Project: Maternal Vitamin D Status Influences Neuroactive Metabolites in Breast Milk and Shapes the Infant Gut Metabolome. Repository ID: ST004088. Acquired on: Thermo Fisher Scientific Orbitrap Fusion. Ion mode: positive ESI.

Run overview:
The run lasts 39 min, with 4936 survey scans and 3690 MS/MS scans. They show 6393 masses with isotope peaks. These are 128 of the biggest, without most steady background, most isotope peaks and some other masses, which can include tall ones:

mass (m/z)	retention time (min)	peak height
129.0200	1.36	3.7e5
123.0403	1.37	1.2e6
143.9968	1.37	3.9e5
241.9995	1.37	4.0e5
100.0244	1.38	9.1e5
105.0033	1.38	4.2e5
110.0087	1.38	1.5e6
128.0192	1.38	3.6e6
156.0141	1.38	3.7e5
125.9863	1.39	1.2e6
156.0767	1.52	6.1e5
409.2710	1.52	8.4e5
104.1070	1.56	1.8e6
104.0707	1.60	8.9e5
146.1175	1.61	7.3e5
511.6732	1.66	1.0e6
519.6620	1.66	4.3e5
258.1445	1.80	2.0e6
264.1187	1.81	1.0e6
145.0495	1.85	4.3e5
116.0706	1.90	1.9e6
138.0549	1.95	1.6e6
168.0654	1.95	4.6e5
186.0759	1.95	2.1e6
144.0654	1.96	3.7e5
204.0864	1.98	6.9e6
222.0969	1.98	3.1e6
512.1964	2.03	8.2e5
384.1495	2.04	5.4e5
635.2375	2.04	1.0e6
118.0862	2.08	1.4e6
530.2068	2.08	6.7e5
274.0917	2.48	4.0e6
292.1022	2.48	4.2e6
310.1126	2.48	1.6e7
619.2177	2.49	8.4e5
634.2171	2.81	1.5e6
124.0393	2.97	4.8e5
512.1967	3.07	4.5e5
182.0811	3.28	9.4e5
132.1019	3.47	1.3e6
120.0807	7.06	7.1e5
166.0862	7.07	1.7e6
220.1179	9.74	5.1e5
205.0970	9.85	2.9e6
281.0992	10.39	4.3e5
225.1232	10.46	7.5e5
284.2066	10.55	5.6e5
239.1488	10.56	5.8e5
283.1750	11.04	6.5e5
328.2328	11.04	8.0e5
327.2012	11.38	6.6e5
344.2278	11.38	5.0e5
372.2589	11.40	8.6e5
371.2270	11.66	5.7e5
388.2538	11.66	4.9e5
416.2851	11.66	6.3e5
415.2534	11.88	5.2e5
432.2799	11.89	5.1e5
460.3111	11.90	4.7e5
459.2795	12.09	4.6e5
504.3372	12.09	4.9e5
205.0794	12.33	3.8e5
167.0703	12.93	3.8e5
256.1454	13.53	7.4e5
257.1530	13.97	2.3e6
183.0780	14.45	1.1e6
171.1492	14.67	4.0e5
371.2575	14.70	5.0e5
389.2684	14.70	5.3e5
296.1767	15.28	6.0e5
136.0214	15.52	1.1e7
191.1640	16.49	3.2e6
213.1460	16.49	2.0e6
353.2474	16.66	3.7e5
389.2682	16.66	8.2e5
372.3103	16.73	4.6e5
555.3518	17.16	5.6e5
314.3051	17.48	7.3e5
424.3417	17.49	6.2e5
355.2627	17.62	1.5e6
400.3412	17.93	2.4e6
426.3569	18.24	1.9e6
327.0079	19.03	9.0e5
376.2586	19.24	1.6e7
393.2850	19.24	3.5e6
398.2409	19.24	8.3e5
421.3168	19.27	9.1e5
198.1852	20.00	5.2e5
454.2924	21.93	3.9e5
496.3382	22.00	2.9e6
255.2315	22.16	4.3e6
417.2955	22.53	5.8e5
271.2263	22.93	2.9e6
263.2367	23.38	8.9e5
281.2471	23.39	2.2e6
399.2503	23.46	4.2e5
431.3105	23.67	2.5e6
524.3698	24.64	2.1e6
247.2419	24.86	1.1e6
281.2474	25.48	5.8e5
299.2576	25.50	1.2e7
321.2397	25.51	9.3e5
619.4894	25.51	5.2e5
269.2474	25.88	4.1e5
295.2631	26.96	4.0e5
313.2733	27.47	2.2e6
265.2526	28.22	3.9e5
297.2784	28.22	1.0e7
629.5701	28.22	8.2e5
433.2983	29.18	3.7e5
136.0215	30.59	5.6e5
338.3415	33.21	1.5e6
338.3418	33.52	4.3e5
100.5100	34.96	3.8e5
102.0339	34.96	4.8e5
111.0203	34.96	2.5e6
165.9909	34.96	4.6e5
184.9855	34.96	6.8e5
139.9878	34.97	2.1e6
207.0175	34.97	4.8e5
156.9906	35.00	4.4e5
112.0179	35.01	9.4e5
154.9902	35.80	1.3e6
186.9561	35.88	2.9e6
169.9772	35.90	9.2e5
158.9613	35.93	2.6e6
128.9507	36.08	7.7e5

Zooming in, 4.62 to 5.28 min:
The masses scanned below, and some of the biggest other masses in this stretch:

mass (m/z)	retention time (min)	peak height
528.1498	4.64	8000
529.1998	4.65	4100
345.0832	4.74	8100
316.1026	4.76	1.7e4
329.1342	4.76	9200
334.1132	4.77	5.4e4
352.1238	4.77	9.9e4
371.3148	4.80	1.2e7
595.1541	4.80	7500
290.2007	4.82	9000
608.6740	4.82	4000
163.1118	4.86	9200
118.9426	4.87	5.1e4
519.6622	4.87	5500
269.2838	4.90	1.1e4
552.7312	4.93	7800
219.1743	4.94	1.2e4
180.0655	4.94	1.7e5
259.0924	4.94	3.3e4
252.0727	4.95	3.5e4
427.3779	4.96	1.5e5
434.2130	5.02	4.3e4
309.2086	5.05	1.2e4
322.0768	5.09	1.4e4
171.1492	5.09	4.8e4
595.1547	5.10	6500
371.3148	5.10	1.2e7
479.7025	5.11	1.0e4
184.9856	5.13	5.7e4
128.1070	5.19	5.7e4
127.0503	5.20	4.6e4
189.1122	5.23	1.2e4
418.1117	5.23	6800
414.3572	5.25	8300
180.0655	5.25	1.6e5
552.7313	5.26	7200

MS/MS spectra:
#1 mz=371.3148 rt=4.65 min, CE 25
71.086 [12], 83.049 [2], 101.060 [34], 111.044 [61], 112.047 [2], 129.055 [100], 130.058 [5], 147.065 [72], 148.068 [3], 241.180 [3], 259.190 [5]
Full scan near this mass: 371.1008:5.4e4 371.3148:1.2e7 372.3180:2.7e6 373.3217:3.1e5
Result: Di(2-ethylhexyl) adipate, C22H42O4, [M+H]+, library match (level 2). SMILES CCCCC(CC)COC(=O)CCCCC(=O)OCC(CC)CCCC. Belongs to Lipids and lipid-like molecules / Fatty Acyls.
Peak assignments: m/z 71.086 C5H11+ | m/z 83.049 C5H7O+ | m/z 101.060 C5H9O2+ | m/z 111.044 C6H7O2+ | m/z 129.055 C6H9O3+ | m/z 147.065 C6H11O4+ | m/z 241.180 C14H25O3+ (piece *C(=O)CCCCC(=O)OCC(CC)CCCC) | m/z 259.190 C14H27O4+ (piece *OC(=O)CCCCC(=O)OCC(CC)CCCC)

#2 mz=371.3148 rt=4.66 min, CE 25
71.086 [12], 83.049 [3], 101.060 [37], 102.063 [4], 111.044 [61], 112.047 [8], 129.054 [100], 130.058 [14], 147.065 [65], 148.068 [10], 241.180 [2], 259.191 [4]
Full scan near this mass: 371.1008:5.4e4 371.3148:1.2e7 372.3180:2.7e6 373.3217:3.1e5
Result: [M+H]+ of Di(2-ethylhexyl) adipate (C22H42O4); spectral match. CCCCC(CC)COC(=O)CCCCC(=O)OCC(CC)CCCC. Belongs to Lipids and lipid-like molecules / Fatty Acyls.
Peak assignments: m/z 71.086 C5H11+ | m/z 83.049 C5H7O+ | m/z 101.060 C5H9O2+ | m/z 111.044 C6H7O2+ | m/z 129.054 C6H9O3+ | m/z 147.065 C6H11O4+ | m/z 241.180 C14H25O3+ (piece *C(=O)CCCCC(=O)OCC(CC)CCCC) | m/z 259.191 C14H27O4+ (piece *OC(=O)CCCCC(=O)OCC(CC)CCCC)

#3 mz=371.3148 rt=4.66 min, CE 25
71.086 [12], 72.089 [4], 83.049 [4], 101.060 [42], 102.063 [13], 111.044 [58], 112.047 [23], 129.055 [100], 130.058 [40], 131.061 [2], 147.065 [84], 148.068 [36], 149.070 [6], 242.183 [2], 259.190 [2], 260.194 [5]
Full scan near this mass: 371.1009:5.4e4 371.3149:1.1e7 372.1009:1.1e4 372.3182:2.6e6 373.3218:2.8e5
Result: Formula C22H42O4, ion [M+H]+. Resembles Di(2-ethylhexyl) adipate (C(OC(=O)CCCCC(=O)OCC(CC)CCCC)C(CC)CCCC) but not peak for peak; possibly an isomer. Belongs to Lipids and lipid-like molecules > Fatty Acyls.
Peak assignments: m/z 71.086 C5H11+ | m/z 83.049 C5H7O+ | m/z 101.060 C5H9O2+ | m/z 111.044 C6H7O2+ | m/z 129.055 C6H9O3+ | m/z 147.065 C6H11O4+ | m/z 259.190 C14H27O4+

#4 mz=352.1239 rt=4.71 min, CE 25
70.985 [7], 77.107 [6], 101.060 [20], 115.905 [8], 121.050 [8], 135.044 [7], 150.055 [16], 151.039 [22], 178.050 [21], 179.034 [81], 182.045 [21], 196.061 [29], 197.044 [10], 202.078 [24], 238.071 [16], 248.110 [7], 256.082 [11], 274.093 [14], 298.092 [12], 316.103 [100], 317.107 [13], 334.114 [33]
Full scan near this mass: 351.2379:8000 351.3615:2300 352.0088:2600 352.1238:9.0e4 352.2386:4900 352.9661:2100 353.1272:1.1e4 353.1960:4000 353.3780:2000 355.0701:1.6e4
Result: Ion C13H22NO10+, likely [M+H]+ of C13H21NO10; structure open. Class: Organooxygen compounds.
Peak assignments: m/z 101.060 C5H9O2+ | m/z 121.050 C4H9O4+ | m/z 135.044 C8H7O2+ | m/z 150.055 C8H8NO2+ | m/z 151.039 C8H7O3+ | m/z 178.050 C9H8NO3+ | m/z 179.034 C9H7O4+ | m/z 182.045 C8H8NO4+ | m/z 238.071 C11H12NO5+ | m/z 256.082 C11H14NO6+ | m/z 274.093 C11H16NO7+ | m/z 298.092 C13H16NO7+ | m/z 316.103 C13H18NO8+ | m/z 334.114 C13H20NO9+
Structure candidates for C13H21NO10 [M+H]+, most likely first: N-Acetyl-9-O-acetylneuraminic acid, CC(=O)NC1C(O)CC(O)(C(=O)O)OC1C(O)C(O)COC(C)=O (24%) | 7-O-Acetyl-N-acetylneuraminic acid, CC(=O)NC1C(O)CC(O)(C(=O)O)OC1C(OC(C)=O)C(O)CO (8%) | CC(=O)NC1C(OC(C)=O)CC(O)(C(=O)O)OC1C(O)C(O)CO (5%) | CC(=O)NC1C(O)CC(O)(C(=O)OC(C)=O)OC1C(O)C(O)CO (4%) | something else (59%)

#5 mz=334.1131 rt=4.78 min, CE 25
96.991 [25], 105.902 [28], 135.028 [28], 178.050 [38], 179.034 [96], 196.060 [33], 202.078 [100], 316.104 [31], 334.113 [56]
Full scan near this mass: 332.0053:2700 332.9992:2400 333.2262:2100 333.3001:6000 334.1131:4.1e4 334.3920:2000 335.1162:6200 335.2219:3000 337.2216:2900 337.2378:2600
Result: Elutes with scan 4, and the two masses fit one molecule, C13H21NO10, as [M+H]+ there and [M+H-H2O]+ here. That would make the ion C13H20NO9+.
Peak assignments: m/z 96.991 C4HO3+ | m/z 135.028 C4H7O5+ | m/z 178.050 C9H8NO3+ | m/z 179.034 C9H7O4+ | m/z 196.060 C9H10NO4+ | m/z 334.113 C13H20NO9+ precursor

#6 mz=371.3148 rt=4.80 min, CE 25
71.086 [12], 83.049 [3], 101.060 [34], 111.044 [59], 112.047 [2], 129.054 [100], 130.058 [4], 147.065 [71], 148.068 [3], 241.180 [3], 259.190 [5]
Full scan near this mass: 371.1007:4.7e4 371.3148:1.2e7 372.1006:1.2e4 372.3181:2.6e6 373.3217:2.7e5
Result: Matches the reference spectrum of Di(2-ethylhexyl) adipate. Formula C22H42O4, ion [M+H]+, structure CCCCC(CC)COC(=O)CCCCC(=O)OCC(CC)CCCC. No standard was run, so an isomer is possible. Belongs to Lipids and lipid-like molecules > Fatty Acyls.
Peak assignments: m/z 71.086 C5H11+ | m/z 83.049 C5H7O+ | m/z 101.060 C5H9O2+ | m/z 111.044 C6H7O2+ | m/z 129.054 C6H9O3+ | m/z 147.065 C6H11O4+ | m/z 241.180 C14H25O3+ (piece *C(=O)CCCCC(=O)OCC(CC)CCCC) | m/z 259.190 C14H27O4+ (piece *OC(=O)CCCCC(=O)OCC(CC)CCCC)

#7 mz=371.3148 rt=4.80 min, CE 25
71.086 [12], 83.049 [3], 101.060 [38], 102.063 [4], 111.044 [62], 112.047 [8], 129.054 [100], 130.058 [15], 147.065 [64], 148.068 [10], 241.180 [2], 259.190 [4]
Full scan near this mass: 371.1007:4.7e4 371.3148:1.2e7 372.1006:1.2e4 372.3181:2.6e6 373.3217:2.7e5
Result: Level 2: Di(2-ethylhexyl) adipate | C22H42O4 | [M+H]+ | C(CCCC(=O)OCC(CC)CCCC)C(=O)OCC(CC)CCCC. Class: Fatty Acyls.
Peak assignments: m/z 71.086 C5H11+ | m/z 83.049 C5H7O+ | m/z 101.060 C5H9O2+ | m/z 111.044 C6H7O2+ | m/z 129.054 C6H9O3+ | m/z 147.065 C6H11O4+ | m/z 241.180 C14H25O3+ (piece *C(=O)CCCCC(=O)OCC(CC)CCCC) | m/z 259.190 C14H27O4+ (piece *OC(=O)CCCCC(=O)OCC(CC)CCCC)

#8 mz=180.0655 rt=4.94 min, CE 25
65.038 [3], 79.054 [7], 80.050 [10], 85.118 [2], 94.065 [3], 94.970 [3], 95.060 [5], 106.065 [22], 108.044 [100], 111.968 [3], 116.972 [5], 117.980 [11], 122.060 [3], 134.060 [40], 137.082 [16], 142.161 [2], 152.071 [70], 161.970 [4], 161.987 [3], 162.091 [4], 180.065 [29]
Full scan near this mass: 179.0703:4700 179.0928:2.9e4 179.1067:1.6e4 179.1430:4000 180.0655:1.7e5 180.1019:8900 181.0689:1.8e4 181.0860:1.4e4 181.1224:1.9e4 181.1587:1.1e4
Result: Ion formula C9H10NO3+; adduct and structure open.
Peak assignments: m/z 79.054 C6H7+ | m/z 80.050 C5H6N+ | m/z 106.065 C7H8N+ | m/z 108.044 C6H6NO+ | m/z 134.060 C8H8NO+ | m/z 152.071 C8H10NO2+ | m/z 180.065 C9H10NO3+ precursor
Structure candidates, most likely first: 2-[2-formyl-5-(hydroxymethyl)pyrrol-1-yl]propanoic acid, CC(C(=O)O)n1c(C=O)ccc1CO as [M+H-H2O]+ (in silico) (13%) | CC1C(=O)OCc2ccc(C=O)n21 as [M+H]+ (11%) | something else (76%)

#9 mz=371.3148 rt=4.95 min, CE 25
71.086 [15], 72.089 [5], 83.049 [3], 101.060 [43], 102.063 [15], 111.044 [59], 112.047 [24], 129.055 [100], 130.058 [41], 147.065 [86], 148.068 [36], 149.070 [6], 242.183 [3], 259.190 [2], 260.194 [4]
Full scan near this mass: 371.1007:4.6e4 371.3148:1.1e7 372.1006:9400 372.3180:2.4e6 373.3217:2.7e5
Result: Tentative: Di(2-ethylhexyl) adipate (C22H42O4, [M+H]+), CCCCC(CC)COC(=O)CCCCC(=O)OCC(CC)CCCC, or a close isomer. Belongs to Fatty Acyls.
Peak assignments: m/z 71.086 C5H11+ | m/z 83.049 C5H7O+ | m/z 101.060 C5H9O2+ | m/z 111.044 C6H7O2+ | m/z 129.055 C6H9O3+ | m/z 147.065 C6H11O4+ | m/z 259.190 C14H27O4+

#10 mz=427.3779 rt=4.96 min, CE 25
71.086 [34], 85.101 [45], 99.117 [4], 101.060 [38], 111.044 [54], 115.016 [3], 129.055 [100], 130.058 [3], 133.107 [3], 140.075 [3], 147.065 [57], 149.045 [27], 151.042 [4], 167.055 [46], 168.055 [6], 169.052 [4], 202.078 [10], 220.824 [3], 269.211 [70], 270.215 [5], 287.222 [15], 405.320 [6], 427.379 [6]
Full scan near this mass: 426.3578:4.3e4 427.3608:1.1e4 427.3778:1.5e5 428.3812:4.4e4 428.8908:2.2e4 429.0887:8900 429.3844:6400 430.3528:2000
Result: Ion C26H51O4+, likely [M+H]+ of C26H50O4; structure open. Class: Fatty Acyls.
Peak assignments: m/z 71.086 C5H11+ | m/z 85.101 C6H13+ | m/z 101.060 C5H9O2+ | m/z 111.044 C6H7O2+ | m/z 129.055 C6H9O3+ | m/z 147.065 C6H11O4+ | m/z 269.211 C16H29O3+ | m/z 287.222 C16H31O4+ | m/z 427.379 C26H51O4+ precursor
Structure candidates for C26H50O4 [M+H]+, most likely first: bis(8-methylnonyl) hexanedioate, CC(C)CCCCCCCOC(=O)CCCCC(=O)OCCCCCCCC(C)C (21%) | didecyl hexanedioate, CCCCCCCCCCOC(=O)CCCCC(=O)OCCCCCCCCCC (5%) | CC(C)CCCC(C)CCOC(=O)CCCCC(=O)OCCC(C)CCCC(C)C (in silico) (4%) | bis(5-methyl-2-propan-2-ylhexyl) hexanedioate, CC(C)CCC(COC(=O)CCCCC(=O)OCC(CCC(C)C)C(C)C)C(C)C (4%) | bis(2-ethyloctyl) hexanedioate, CCCCCCC(CC)COC(=O)CCCCC(=O)OCC(CC)CCCCCC (4%) | something else (62%)

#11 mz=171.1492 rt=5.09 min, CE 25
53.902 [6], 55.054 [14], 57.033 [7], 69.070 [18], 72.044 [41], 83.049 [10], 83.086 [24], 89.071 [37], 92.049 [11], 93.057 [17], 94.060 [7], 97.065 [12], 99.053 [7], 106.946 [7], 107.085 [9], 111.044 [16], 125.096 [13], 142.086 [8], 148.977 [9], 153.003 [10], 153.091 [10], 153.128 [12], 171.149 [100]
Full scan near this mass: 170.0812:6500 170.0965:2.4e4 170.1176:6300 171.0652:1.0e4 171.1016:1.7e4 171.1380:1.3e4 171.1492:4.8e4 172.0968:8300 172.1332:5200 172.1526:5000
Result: Ion formula C9H19N2O+; adduct and structure open.
Peak assignments: m/z 55.054 C4H7+ | m/z 57.033 C3H5O+ | m/z 69.070 C5H9+ | m/z 72.044 C3H6NO+ | m/z 83.049 C5H7O+ | m/z 83.086 C6H11+ | m/z 89.071 C3H9N2O+ | m/z 92.049 C6H6N+ | m/z 93.057 C6H7N+• | m/z 97.065 C6H9O+ | m/z 107.085 C8H11+ | m/z 125.096 C8H13O+ | m/z 171.149 C9H19N2O+ precursor

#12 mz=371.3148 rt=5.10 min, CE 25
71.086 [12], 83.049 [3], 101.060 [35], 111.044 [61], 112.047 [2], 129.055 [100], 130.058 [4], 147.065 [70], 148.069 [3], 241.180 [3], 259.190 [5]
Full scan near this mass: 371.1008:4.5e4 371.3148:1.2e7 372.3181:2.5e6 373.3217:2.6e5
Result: Neutral formula C22H42O4 ([M+H]+); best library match Di(2-ethylhexyl) adipate, SMILES CCCCC(CC)COC(=O)CCCCC(=O)OCC(CC)CCCC. Regioisomers cannot be ruled out by MS2. Compound class: Lipids and lipid-like molecules > Fatty Acyls.
Peak assignments: m/z 71.086 C5H11+ | m/z 83.049 C5H7O+ | m/z 101.060 C5H9O2+ | m/z 111.044 C6H7O2+ | m/z 129.055 C6H9O3+ | m/z 147.065 C6H11O4+ | m/z 241.180 C14H25O3+ (piece *C(=O)CCCCC(=O)OCC(CC)CCCC) | m/z 259.190 C14H27O4+ (piece *OC(=O)CCCCC(=O)OCC(CC)CCCC)

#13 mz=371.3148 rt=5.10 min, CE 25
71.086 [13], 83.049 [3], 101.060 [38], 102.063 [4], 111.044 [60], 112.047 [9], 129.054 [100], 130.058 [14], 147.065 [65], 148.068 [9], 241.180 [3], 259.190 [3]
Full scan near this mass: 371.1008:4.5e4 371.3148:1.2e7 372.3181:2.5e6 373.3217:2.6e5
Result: Neutral formula C22H42O4 ([M+H]+); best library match Di(2-ethylhexyl) adipate, SMILES CCCCC(CC)COC(=O)CCCCC(=O)OCC(CC)CCCC. Belongs to Fatty Acyls.
Peak assignments: m/z 71.086 C5H11+ | m/z 83.049 C5H7O+ | m/z 101.060 C5H9O2+ | m/z 111.044 C6H7O2+ | m/z 129.054 C6H9O3+ | m/z 147.065 C6H11O4+ | m/z 241.180 C14H25O3+ (piece *C(=O)CCCCC(=O)OCC(CC)CCCC) | m/z 259.190 C14H27O4+ (piece *OC(=O)CCCCC(=O)OCC(CC)CCCC)

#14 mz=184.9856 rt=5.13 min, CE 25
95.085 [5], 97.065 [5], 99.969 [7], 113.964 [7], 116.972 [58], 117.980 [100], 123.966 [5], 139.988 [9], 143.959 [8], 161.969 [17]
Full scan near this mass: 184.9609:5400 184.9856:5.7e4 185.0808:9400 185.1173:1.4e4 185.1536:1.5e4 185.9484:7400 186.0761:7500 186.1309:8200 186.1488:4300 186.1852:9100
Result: Likely inorganic or metal-containing ion.

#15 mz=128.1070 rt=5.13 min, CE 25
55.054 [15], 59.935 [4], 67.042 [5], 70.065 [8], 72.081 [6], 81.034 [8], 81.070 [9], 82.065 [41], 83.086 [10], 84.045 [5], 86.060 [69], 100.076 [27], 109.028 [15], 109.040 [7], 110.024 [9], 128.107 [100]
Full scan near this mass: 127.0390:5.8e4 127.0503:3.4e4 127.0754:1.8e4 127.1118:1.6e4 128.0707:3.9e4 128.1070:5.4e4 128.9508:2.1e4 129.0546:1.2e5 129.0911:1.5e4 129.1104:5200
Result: Ion formula C7H14NO+; adduct and structure open.
Peak assignments: m/z 55.054 C4H7+ | m/z 70.065 C4H8N+ | m/z 72.081 C4H10N+ | m/z 81.070 C6H9+ | m/z 82.065 C5H8N+ | m/z 83.086 C6H11+ | m/z 84.045 C4H6NO+ | m/z 86.060 C4H8NO+ | m/z 100.076 C5H10NO+ | m/z 128.107 C7H14NO+ precursor

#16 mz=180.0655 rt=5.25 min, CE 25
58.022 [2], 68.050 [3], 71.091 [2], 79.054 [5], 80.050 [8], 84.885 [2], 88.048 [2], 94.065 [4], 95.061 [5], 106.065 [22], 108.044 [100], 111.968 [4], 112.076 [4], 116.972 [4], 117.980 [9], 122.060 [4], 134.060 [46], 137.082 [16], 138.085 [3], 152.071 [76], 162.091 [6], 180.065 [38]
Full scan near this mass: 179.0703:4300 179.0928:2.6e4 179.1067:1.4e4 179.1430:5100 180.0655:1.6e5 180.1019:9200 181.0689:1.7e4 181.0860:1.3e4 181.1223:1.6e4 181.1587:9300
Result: Ion formula C9H10NO3+; adduct and structure open.
Peak assignments: m/z 79.054 C6H7+ | m/z 80.050 C5H6N+ | m/z 106.065 C7H8N+ | m/z 108.044 C6H6NO+ | m/z 134.060 C8H8NO+ | m/z 152.071 C8H10NO2+ | m/z 180.065 C9H10NO3+ precursor
Structure candidates, most likely first: 2-[2-formyl-5-(hydroxymethyl)pyrrol-1-yl]propanoic acid, CC(C(=O)O)n1c(C=O)ccc1CO as [M+H-H2O]+ (in silico) (13%) | CC1C(=O)OCc2ccc(C=O)n21 as [M+H]+ (11%) | something else (76%)

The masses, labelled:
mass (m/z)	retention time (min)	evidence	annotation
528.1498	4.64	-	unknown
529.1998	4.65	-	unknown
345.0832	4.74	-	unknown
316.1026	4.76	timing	probably [M+H-2H2O]+ of the molecule that gives 352.1238 (C13H21NO10)
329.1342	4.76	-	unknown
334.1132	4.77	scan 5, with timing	probably [M+H-H2O]+ of the molecule that gives 352.1238 (C13H21NO10)
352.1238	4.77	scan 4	probably C13H21NO10 [M+H]+
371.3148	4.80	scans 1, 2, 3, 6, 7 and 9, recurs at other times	putatively Di(2-ethylhexyl) adipate, C22H42O4 [M+H]+, usually a lab contaminant (perhaps background, or a peak's tail)
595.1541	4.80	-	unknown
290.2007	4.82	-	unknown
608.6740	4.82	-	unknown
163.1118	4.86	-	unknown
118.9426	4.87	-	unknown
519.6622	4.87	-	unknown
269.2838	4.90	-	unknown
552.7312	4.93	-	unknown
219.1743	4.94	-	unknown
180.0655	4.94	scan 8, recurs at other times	C9H10NO3+ (perhaps background, or a peak's tail)
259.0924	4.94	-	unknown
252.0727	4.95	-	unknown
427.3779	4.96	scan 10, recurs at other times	probably C26H50O4 [M+H]+ (perhaps background, or a peak's tail)
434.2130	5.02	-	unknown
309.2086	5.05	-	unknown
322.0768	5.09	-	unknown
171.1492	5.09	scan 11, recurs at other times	C9H19N2O+ (perhaps background, or a peak's tail)
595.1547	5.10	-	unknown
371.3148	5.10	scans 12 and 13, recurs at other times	putatively Di(2-ethylhexyl) adipate, C22H42O4 [M+H]+, usually a lab contaminant (perhaps background, or a peak's tail)
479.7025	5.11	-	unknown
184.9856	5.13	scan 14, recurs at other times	probably an inorganic or metal-containing ion (perhaps background, or a peak's tail)
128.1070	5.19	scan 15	C7H14NO+
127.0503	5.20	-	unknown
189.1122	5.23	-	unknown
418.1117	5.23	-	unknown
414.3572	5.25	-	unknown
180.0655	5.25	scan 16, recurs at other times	C9H10NO3+ (perhaps background, or a peak's tail)
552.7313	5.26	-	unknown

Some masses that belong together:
- At 4.77 min, 3 masses probably come from one molecule, C13H21NO10: 352.1238 [M+H]+, 334.1132 [M+H-H2O]+ and 316.1026 [M+H-2H2O]+.